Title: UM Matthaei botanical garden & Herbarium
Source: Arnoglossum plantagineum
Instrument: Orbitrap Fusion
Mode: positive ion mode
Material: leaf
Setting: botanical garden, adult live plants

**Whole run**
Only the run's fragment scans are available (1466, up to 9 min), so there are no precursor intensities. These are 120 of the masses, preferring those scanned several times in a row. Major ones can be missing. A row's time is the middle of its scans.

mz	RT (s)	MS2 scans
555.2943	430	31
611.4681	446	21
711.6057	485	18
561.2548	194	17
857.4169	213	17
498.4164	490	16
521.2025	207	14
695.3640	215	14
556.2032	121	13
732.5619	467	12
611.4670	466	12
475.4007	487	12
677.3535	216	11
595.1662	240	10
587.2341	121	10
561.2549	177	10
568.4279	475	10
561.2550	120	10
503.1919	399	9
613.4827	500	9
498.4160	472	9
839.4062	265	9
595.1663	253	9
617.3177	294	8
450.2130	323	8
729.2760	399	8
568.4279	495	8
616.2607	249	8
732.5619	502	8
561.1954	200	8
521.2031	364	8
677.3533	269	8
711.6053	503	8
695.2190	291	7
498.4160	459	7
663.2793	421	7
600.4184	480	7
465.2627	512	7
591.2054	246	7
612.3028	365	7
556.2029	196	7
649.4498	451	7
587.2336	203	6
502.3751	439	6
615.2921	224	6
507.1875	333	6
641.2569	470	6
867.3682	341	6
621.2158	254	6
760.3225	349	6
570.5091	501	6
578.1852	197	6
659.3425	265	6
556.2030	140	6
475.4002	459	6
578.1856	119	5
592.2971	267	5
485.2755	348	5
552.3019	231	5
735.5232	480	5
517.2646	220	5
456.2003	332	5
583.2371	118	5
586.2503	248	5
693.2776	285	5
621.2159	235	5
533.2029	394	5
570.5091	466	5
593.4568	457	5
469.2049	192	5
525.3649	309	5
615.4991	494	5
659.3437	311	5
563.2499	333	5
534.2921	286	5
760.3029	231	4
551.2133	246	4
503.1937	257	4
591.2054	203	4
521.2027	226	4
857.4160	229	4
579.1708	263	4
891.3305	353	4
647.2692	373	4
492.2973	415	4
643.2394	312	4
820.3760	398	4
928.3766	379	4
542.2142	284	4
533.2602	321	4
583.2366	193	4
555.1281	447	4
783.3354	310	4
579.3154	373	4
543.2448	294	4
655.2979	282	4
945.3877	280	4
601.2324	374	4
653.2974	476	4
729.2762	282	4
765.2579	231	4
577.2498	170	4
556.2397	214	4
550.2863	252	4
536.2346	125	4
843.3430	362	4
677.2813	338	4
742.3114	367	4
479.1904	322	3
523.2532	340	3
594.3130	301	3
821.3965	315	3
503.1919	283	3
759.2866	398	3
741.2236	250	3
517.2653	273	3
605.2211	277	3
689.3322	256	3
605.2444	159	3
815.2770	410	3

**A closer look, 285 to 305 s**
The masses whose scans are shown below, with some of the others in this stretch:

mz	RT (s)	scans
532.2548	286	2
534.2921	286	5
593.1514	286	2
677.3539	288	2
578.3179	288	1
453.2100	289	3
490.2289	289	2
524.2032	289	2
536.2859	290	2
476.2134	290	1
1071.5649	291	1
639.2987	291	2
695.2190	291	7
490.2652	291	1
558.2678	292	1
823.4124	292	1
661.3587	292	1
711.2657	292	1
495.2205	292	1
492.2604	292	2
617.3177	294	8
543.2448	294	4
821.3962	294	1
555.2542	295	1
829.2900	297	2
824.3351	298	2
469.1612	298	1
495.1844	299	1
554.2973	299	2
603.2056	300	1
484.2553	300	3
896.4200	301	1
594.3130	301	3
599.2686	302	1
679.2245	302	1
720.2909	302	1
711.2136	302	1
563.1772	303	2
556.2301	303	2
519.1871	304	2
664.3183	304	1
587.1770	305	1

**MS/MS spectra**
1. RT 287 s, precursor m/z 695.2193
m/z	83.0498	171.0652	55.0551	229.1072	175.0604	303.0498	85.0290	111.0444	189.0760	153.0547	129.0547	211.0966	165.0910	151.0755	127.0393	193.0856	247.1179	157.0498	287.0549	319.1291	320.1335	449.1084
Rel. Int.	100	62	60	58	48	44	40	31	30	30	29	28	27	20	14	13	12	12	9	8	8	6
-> Likely formula C32H38O17 ([M+H]+, ion C32H39O17+). Likely class: Flavonoids.
Peak assignments:
  449.1084: C21H21O11+
  303.0498: C15H11O7+
  287.0549: C15H11O6+
  247.1179: C11H19O6+
  229.1072: C11H17O5+
  211.0966: C11H15O4+
  193.0856: C11H13O3+
  189.0760: C8H13O5+
  175.0604: C7H11O5+
  171.0652: C8H11O4+
  165.0910: C10H13O2+
  157.0498: C7H9O4+
  153.0547: C8H9O3+
  151.0755: C9H11O2+
  129.0547: C6H9O3+
  127.0393: C6H7O3+
  111.0444: C6H7O2+
  85.0290: C4H5O2+
  83.0498: C5H7O+
  55.0551: C4H7+

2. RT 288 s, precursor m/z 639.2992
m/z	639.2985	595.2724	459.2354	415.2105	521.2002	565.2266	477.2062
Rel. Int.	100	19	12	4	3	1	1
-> Tentative composition C30H48NaO13+. Another ion of the same compound would help confirm this.
Peak assignments:
  639.2985: precursor
  565.2266: C26H38NaO12+ (C4H10O lost)
  521.2002: C24H34NaO11+
  459.2354: C24H36NaO7+
  415.2105: C22H32NaO6+

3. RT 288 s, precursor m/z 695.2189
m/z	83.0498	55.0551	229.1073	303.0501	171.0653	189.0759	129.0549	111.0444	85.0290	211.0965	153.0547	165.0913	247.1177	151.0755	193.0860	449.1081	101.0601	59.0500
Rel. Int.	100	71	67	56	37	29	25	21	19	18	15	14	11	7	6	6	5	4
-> Likely formula C32H38O17 ([M+H]+, ion C32H39O17+).
Peak assignments:
  449.1081: C21H21O11+
  303.0501: C15H11O7+
  247.1177: C11H19O6+
  229.1073: C11H17O5+
  211.0965: C11H15O4+
  193.0860: C11H13O3+
  189.0759: C8H13O5+
  171.0653: C8H11O4+
  165.0913: C10H13O2+
  153.0547: C8H9O3+
  151.0755: C9H11O2+
  129.0549: C6H9O3+
  111.0444: C6H7O2+
  101.0601: C5H9O2+
  85.0290: C4H5O2+
  83.0498: C5H7O+
  59.0500: C3H7O+
  55.0551: C4H7+

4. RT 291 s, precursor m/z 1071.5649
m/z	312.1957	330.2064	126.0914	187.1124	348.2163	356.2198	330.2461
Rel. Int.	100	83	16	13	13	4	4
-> Tentative composition C49H87N2O23+. Another ion of the same compound would help confirm this.
Peak assignments:
  348.2163: C20H30NO4+
  330.2064: C20H28NO3+
  312.1957: C20H26NO2+
  187.1124: C13H15O+
  126.0914: C7H12NO+

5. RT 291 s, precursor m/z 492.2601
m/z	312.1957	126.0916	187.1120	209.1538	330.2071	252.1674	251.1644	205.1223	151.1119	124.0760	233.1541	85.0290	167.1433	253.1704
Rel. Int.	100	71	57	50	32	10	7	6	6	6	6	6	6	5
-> Tentative composition C26H38NO8+.
Peak assignments:
  330.2071: C20H28NO3+
  312.1957: C20H26NO2+
  251.1644: C15H23O3+
  233.1541: C15H21O2+
  209.1538: C13H21O2+
  205.1223: C13H17O2+
  187.1120: C13H15O+
  167.1433: C11H19O+
  151.1119: C10H15O+
  126.0916: C7H12NO+
  124.0760: C7H10NO+
  85.0290: C4H5O2+

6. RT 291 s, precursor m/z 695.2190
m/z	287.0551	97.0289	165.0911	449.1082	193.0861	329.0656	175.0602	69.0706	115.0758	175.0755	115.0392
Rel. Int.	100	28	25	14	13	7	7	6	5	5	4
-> Likely formula C32H38O17 ([M+H]+, ion C32H39O17+).
Peak assignments:
  449.1082: C21H21O11+
  329.0656: C17H13O7+
  287.0551: C15H11O6+
  193.0861: C11H13O3+
  175.0755: C11H11O2+
  175.0602: C7H11O5+
  165.0911: C10H13O2+
  115.0758: C6H11O2+
  115.0392: C5H7O3+
  97.0289: C5H5O2+
  69.0706: C5H9+

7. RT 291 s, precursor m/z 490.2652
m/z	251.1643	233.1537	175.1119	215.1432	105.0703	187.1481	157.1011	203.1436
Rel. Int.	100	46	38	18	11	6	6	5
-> Likely formula C23H36O10 ([M+NH4]+, ion C23H40NO10+).
Peak assignments:
  251.1643: C15H23O3+
  233.1537: C15H21O2+
  215.1432: C15H19O+
  203.1436: C14H19O+
  187.1481: C14H19+
  175.1119: C12H15O+
  157.1011: C12H13+
  105.0703: C8H9+

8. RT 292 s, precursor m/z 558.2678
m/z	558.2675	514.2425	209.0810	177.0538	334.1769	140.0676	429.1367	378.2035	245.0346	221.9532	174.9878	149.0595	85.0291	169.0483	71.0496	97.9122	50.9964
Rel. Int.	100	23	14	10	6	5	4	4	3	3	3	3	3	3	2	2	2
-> Mass differences fit C6H12O6 to 378.2035. By mass alone: 85.0291 C4H5O2+, 71.0496 C4H7O+.

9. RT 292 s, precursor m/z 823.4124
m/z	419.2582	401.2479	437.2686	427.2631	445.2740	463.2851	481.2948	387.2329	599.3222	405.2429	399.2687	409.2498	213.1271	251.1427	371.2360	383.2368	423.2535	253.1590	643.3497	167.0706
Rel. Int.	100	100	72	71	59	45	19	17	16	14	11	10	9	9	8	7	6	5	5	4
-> Tentative composition C42H63O16+.
Peak assignments:
  643.3497: C36H51O10+
  599.3222: C34H47O9+
  481.2948: C30H41O5+
  463.2851: C30H39O4+
  445.2740: C30H37O3+
  437.2686: C28H37O4+
  427.2631: C30H35O2+
  423.2535: C27H35O4+
  419.2582: C28H35O3+
  405.2429: C27H33O3+
  401.2479: C28H33O2+
  399.2687: C29H35O+
  387.2329: C27H31O2+
  383.2368: C28H31O+
  371.2360: C27H31O+
  253.1590: C18H21O+
  251.1427: C18H19O+
  213.1271: C15H17O+
  167.0706: C9H11O3+

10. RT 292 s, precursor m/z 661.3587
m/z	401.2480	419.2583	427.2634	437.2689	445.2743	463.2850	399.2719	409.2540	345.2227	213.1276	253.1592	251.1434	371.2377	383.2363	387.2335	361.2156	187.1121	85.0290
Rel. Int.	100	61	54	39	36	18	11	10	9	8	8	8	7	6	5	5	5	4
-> Composition C36H53O11+; not identified further. A better scan would help confirm this. Some main peaks are unassigned, so the spectrum may be mixed.

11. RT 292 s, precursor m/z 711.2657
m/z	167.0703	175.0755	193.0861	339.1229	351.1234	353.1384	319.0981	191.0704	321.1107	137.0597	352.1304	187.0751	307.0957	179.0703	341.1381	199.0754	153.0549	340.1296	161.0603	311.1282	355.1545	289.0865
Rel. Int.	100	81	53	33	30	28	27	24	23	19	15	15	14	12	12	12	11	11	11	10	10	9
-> Tentative composition C37H43O14+.
Peak assignments:
  355.1545: C21H23O5+
  353.1384: C21H21O5+
  352.1304: C21H20O5+•
  351.1234: C21H19O5+
  341.1381: C20H21O5+
  340.1296: C20H20O5+•
  339.1229: C20H19O5+
  319.0981: C20H15O4+
  311.1282: C19H19O4+
  307.0957: C19H15O4+
  289.0865: C19H13O3+
  199.0754: C13H11O2+
  193.0861: C11H13O3+
  191.0704: C11H11O3+
  187.0751: C12H11O2+
  179.0703: C10H11O3+
  175.0755: C11H11O2+
  167.0703: C9H11O3+
  161.0603: C10H9O2+
  153.0549: C8H9O3+
  137.0597: C8H9O2+

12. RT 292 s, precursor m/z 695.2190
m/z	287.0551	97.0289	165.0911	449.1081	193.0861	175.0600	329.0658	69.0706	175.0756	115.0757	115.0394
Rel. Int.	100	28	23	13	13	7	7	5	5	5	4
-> Likely formula C32H38O17 ([M+H]+, ion C32H39O17+). Likely class: Flavonoids.
Peak assignments:
  449.1081: C21H21O11+
  329.0658: C17H13O7+
  287.0551: C15H11O6+
  193.0861: C11H13O3+
  175.0756: C11H11O2+
  175.0600: C7H11O5+
  165.0911: C10H13O2+
  115.0757: C6H11O2+
  115.0394: C5H7O3+
  97.0289: C5H5O2+
  69.0706: C5H9+

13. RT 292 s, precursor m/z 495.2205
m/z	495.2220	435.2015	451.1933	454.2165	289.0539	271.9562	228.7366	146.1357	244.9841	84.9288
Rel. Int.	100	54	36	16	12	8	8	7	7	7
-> Elutes with scan 7, and the two masses fit one molecule, C23H36O10, as [M+NH4]+ there and [M+Na]+ here. The ion is then C23H36NaO10+.
Peak assignments:
  495.2220: precursor
  454.2165: C21H35NaO9+•
  451.1933: C21H32NaO9+ (C2H4O lost)
  289.0539: C9H14NaO9+

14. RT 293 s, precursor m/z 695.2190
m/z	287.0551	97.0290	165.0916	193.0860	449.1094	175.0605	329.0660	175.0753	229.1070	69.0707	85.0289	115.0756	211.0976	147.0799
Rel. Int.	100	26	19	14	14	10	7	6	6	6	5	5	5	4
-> Likely formula C32H38O17 ([M+H]+, ion C32H39O17+).
Peak assignments:
  449.1094: C21H21O11+
  329.0660: C17H13O7+
  287.0551: C15H11O6+
  229.1070: C11H17O5+
  211.0976: C11H15O4+
  193.0860: C11H13O3+
  175.0753: C11H11O2+
  175.0605: C7H11O5+
  165.0916: C10H13O2+
  147.0799: C10H11O+
  115.0756: C6H11O2+
  97.0290: C5H5O2+
  85.0289: C4H5O2+
  69.0707: C5H9+

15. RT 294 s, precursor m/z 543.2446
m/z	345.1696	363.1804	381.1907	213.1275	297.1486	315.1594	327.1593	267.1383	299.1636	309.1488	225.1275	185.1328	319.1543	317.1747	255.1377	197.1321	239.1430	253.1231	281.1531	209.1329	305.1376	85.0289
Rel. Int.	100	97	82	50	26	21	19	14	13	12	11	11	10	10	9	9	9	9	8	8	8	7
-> Likely formula C26H38O12 ([M+H]+, ion C26H39O12+).
Peak assignments:
  381.1907: C20H29O7+
  363.1804: C20H27O6+
  345.1696: C20H25O5+
  319.1543: C18H23O5+
  317.1747: C19H25O4+
  315.1594: C19H23O4+
  305.1376: C17H21O5+
  299.1636: C19H23O3+
  297.1486: C19H21O3+
  281.1531: C19H21O2+
  267.1383: C18H19O2+
  255.1377: C17H19O2+
  253.1231: C17H17O2+
  239.1430: C17H19O+
  225.1275: C16H17O+
  213.1275: C15H17O+
  209.1329: C16H17+
  197.1321: C15H17+
  185.1328: C14H17+
  85.0289: C4H5O2+

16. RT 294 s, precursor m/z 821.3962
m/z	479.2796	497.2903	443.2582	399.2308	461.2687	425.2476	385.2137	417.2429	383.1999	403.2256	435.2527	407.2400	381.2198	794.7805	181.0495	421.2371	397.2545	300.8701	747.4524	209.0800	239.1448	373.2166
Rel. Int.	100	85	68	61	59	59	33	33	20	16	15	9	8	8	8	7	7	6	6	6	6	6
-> Likely formula C42H60O16 ([M+H]+, ion C42H61O16+).
Peak assignments:
  497.2903: C30H41O6+
  479.2796: C30H39O5+
  461.2687: C30H37O4+
  443.2582: C30H35O3+
  435.2527: C28H35O4+
  425.2476: C30H33O2+
  421.2371: C27H33O4+
  417.2429: C28H33O3+
  403.2256: C27H31O3+
  399.2308: C28H31O2+
  397.2545: C29H33O+
  383.1999: C27H27O2+
  381.2198: C28H29O+
  373.2166: C26H29O2+
  209.0800: C11H13O4+
  181.0495: C9H9O4+

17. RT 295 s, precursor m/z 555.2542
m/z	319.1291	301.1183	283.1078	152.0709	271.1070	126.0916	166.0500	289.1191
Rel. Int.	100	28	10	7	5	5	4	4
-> Likely formula C26H38N2O11 ([M+H]+, ion C26H39N2O11+).
Peak assignments:
  319.1291: C16H19N2O5+
  301.1183: C16H17N2O4+
  289.1191: C15H17N2O4+
  283.1078: C16H15N2O3+
  271.1070: C15H15N2O3+
  166.0500: C8H8NO3+
  152.0709: C8H10NO2+
  126.0916: C7H12NO+

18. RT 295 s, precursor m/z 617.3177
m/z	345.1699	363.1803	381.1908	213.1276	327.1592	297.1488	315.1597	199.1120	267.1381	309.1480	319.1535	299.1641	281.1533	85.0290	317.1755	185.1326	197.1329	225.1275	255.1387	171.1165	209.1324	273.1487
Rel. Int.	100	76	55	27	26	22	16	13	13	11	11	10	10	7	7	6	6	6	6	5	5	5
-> Tentative composition C30H49O13+.
Peak assignments:
  381.1908: C20H29O7+
  363.1803: C20H27O6+
  327.1592: C20H23O4+
  319.1535: C18H23O5+
  317.1755: C19H25O4+
  315.1597: C19H23O4+
  309.1480: C20H21O3+
  299.1641: C19H23O3+
  297.1488: C19H21O3+
  281.1533: C19H21O2+
  273.1487: C17H21O3+
  267.1381: C18H19O2+
  255.1387: C17H19O2+
  225.1275: C16H17O+
  213.1276: C15H17O+
  209.1324: C16H17+
  199.1120: C14H15O+
  197.1329: C15H17+
  185.1326: C14H17+
  171.1165: C13H15+
  85.0290: C4H5O2+

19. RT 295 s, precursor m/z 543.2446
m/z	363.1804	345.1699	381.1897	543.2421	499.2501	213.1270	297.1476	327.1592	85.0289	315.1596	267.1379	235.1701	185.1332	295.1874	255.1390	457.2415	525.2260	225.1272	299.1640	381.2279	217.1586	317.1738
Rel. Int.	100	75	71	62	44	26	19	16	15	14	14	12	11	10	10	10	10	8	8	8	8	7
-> Likely formula C26H38O12 ([M+H]+, ion C26H39O12+).
Peak assignments:
  543.2421: precursor
  457.2415: C23H37O9+ (C3H2O3 lost)
  381.2279: C21H33O6+
  381.1897: C20H29O7+
  363.1804: C20H27O6+
  345.1699: C20H25O5+
  317.1738: C19H25O4+
  315.1596: C19H23O4+
  299.1640: C19H23O3+
  297.1476: C19H21O3+
  267.1379: C18H19O2+
  255.1390: C17H19O2+
  235.1701: C15H23O2+
  225.1272: C16H17O+
  217.1586: C15H21O+
  213.1270: C15H17O+
  185.1332: C14H17+
  85.0289: C4H5O2+

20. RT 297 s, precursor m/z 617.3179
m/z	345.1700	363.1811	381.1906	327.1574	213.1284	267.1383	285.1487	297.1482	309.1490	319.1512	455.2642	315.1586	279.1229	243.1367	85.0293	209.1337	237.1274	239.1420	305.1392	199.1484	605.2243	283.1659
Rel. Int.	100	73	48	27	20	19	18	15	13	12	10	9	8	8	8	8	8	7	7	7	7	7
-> Tentative composition C30H49O13+.
Peak assignments:
  455.2642: C24H39O8+
  381.1906: C20H29O7+
  363.1811: C20H27O6+
  315.1586: C19H23O4+
  309.1490: C20H21O3+
  305.1392: C17H21O5+
  297.1482: C19H21O3+
  285.1487: C18H21O3+
  279.1229: C15H19O5+
  267.1383: C18H19O2+
  237.1274: C17H17O+
  213.1284: C15H17O+
  209.1337: C16H17+
  199.1484: C15H19+
  85.0293: C4H5O2+

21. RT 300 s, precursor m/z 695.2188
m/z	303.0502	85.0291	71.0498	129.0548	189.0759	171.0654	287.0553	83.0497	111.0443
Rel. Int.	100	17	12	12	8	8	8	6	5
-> Composition C32H39O17+; not identified further. Likely class: Flavonoids.
Peak assignments:
  303.0502: C15H11O7+
  287.0553: C15H11O6+
  189.0759: C8H13O5+
  171.0654: C8H11O4+
  129.0548: C6H9O3+
  111.0443: C6H7O2+
  85.0291: C4H5O2+
  83.0497: C5H7O+
  71.0498: C4H7O+

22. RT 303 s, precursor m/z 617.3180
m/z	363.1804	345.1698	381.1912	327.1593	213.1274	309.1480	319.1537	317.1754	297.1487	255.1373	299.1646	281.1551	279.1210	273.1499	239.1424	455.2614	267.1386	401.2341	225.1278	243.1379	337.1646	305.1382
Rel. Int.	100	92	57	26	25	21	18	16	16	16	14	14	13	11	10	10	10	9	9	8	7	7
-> Tentative composition C30H49O13+.
Peak assignments:
  381.1912: C20H29O7+
  363.1804: C20H27O6+
  337.1646: C18H25O6+
  327.1593: C20H23O4+
  319.1537: C18H23O5+
  317.1754: C19H25O4+
  309.1480: C20H21O3+
  305.1382: C17H21O5+
  299.1646: C19H23O3+
  297.1487: C19H21O3+
  281.1551: C19H21O2+
  273.1499: C17H21O3+
  267.1386: C18H19O2+
  255.1373: C17H19O2+
  243.1379: C16H19O2+
  239.1424: C17H19O+
  225.1278: C16H17O+
  213.1274: C15H17O+

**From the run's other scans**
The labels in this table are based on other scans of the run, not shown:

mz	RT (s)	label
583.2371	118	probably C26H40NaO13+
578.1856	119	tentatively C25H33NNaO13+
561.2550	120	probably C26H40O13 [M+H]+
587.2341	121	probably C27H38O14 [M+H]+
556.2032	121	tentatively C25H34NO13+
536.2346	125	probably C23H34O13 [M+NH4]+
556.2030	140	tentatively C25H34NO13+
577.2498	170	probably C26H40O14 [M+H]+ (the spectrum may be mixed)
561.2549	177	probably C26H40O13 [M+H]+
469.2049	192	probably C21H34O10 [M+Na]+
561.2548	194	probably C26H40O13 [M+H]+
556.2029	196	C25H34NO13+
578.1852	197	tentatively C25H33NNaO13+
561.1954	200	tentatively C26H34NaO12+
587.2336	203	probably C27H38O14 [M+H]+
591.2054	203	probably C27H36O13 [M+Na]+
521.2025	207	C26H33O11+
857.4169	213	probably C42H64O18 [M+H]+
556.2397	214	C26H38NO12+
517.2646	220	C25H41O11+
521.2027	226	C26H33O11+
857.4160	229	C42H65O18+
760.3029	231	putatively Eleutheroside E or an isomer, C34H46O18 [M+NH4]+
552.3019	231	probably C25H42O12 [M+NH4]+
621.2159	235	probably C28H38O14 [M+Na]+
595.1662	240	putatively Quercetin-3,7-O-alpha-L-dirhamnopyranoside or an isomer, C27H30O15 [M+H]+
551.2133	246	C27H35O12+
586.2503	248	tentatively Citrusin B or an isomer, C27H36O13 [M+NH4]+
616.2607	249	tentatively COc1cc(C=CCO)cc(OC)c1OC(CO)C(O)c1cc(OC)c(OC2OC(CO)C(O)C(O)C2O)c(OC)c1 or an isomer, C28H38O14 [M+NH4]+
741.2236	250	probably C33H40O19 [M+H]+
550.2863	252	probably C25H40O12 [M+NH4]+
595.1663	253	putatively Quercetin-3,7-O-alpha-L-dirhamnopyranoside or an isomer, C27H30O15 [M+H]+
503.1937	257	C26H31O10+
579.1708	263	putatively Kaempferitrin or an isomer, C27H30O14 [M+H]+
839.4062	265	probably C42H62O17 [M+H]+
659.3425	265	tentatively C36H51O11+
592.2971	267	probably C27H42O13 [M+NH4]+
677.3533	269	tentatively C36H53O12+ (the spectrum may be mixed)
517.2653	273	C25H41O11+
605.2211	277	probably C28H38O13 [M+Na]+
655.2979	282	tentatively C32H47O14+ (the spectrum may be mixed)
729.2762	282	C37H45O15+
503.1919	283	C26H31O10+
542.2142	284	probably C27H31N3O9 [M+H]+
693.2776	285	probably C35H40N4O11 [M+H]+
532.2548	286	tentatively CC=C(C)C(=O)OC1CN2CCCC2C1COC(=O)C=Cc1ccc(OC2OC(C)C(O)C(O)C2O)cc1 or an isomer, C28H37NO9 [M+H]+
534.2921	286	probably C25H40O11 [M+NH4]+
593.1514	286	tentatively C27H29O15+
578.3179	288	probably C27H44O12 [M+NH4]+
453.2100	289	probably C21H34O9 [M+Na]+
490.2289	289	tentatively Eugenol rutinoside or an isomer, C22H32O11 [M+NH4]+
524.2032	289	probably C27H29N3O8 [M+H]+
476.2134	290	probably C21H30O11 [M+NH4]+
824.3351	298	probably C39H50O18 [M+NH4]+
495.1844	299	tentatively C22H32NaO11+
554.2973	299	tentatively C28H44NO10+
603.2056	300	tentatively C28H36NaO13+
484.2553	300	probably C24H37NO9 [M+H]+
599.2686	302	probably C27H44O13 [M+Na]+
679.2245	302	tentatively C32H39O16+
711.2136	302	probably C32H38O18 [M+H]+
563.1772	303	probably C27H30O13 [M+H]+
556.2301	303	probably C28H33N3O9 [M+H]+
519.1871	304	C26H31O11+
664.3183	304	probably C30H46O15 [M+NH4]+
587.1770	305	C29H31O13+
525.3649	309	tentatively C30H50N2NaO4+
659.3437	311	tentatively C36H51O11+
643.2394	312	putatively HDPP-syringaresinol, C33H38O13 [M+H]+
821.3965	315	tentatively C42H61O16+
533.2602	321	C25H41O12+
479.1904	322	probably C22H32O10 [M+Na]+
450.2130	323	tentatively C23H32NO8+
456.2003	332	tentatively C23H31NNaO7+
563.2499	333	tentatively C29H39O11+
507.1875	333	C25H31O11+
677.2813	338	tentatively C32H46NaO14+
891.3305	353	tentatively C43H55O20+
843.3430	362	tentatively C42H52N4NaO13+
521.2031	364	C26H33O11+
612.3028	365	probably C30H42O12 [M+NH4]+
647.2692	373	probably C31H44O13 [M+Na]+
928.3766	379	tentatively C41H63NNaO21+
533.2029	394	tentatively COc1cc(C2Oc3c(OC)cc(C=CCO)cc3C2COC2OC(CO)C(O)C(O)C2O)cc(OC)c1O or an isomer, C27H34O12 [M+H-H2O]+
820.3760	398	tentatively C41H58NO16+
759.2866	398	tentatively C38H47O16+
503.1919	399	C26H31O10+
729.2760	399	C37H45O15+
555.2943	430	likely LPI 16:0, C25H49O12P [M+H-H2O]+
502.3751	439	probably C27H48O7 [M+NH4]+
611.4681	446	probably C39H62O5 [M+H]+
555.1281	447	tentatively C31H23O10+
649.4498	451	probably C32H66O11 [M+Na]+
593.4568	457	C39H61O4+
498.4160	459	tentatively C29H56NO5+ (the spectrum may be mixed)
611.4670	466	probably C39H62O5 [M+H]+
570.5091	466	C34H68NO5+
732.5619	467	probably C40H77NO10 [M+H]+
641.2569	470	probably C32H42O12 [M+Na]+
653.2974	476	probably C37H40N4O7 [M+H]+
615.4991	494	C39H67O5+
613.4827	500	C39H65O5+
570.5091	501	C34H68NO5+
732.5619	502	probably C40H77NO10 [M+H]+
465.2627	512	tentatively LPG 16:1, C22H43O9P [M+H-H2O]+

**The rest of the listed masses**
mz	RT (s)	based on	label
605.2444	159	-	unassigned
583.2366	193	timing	probably [M+Na]+ of the molecule that gives 561.2548 (C26H40O13)
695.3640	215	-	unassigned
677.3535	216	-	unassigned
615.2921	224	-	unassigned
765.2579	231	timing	probably [M+Na]+ of the molecule that gives 760.3029 (putatively Eleutheroside E or an isomer)
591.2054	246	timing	probably [M+Na]+ of the molecule that gives 586.2503 (tentatively Citrusin B or an isomer)
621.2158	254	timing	probably [M+Na]+ of the molecule that gives 616.2607 (C28H38O14)
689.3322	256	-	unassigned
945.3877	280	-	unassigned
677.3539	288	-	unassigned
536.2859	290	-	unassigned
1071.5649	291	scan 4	tentatively C49H87N2O23+
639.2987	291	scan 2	tentatively C30H48NaO13+
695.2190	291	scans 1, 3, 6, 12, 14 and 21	probably C32H38O17 [M+H]+
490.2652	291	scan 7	probably C23H36O10 [M+NH4]+
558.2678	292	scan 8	unassigned
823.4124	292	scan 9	tentatively C42H63O16+
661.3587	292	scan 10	probably C36H53O11+ (the spectrum may be mixed)
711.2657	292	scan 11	tentatively C37H43O14+
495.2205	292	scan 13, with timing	probably [M+Na]+ of the molecule that gives 490.2652 (C23H36O10)
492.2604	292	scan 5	tentatively C26H38NO8+
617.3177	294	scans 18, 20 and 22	tentatively C30H49O13+
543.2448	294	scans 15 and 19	probably C26H38O12 [M+H]+
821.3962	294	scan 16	probably C42H60O16 [M+H]+
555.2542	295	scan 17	probably C26H38N2O11 [M+H]+
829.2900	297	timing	probably [M+Na]+ of the molecule that gives 824.3351 (C39H50O18)
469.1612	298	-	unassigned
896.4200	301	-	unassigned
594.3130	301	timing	probably [M+NH4]+ of the molecule that gives 599.2686 (C27H44O13)
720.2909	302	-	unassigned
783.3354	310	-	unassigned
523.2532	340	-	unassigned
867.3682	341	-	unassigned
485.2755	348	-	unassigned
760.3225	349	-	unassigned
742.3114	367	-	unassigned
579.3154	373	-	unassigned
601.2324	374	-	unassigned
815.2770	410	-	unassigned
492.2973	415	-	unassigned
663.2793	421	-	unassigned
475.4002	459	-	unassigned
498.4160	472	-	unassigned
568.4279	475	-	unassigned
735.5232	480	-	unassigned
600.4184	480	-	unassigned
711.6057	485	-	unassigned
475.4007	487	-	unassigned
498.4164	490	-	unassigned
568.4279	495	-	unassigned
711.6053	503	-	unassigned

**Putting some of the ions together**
- At 194 s, 2 masses probably come from one molecule, C26H40O13: 561.2548 [M+H]+ and 583.2366 [M+Na]+.
- At 231 s, 2 masses probably come from one molecule, putatively Eleutheroside E or an isomer (C34H46O18): 760.3029 [M+NH4]+ and 765.2579 [M+Na]+.
- At 248 s, 2 masses probably come from one molecule, tentatively Citrusin B or an isomer (C27H36O13): 586.2503 [M+NH4]+ and 591.2054 [M+Na]+.
- At 249 s, 2 masses probably come from one molecule, tentatively COc1cc(C=CCO)cc(OC)c1OC(CO)C(O)c1cc(OC)c(OC2OC(CO)C(O)C(O)C2O)c(OC)c1 or an isomer (C28H38O14): 616.2607 [M+NH4]+ and 621.2158 [M+Na]+.
- At 291 s, 2 masses probably come from one molecule, C23H36O10: 490.2652 [M+NH4]+ and 495.2205 [M+Na]+.
- At 298 s, 2 masses probably come from one molecule, C39H50O18: 824.3351 [M+NH4]+ and 829.2900 [M+Na]+.
- At 302 s, 2 masses probably come from one molecule, C27H44O13: 599.2686 [M+Na]+ and 594.3130 [M+NH4]+.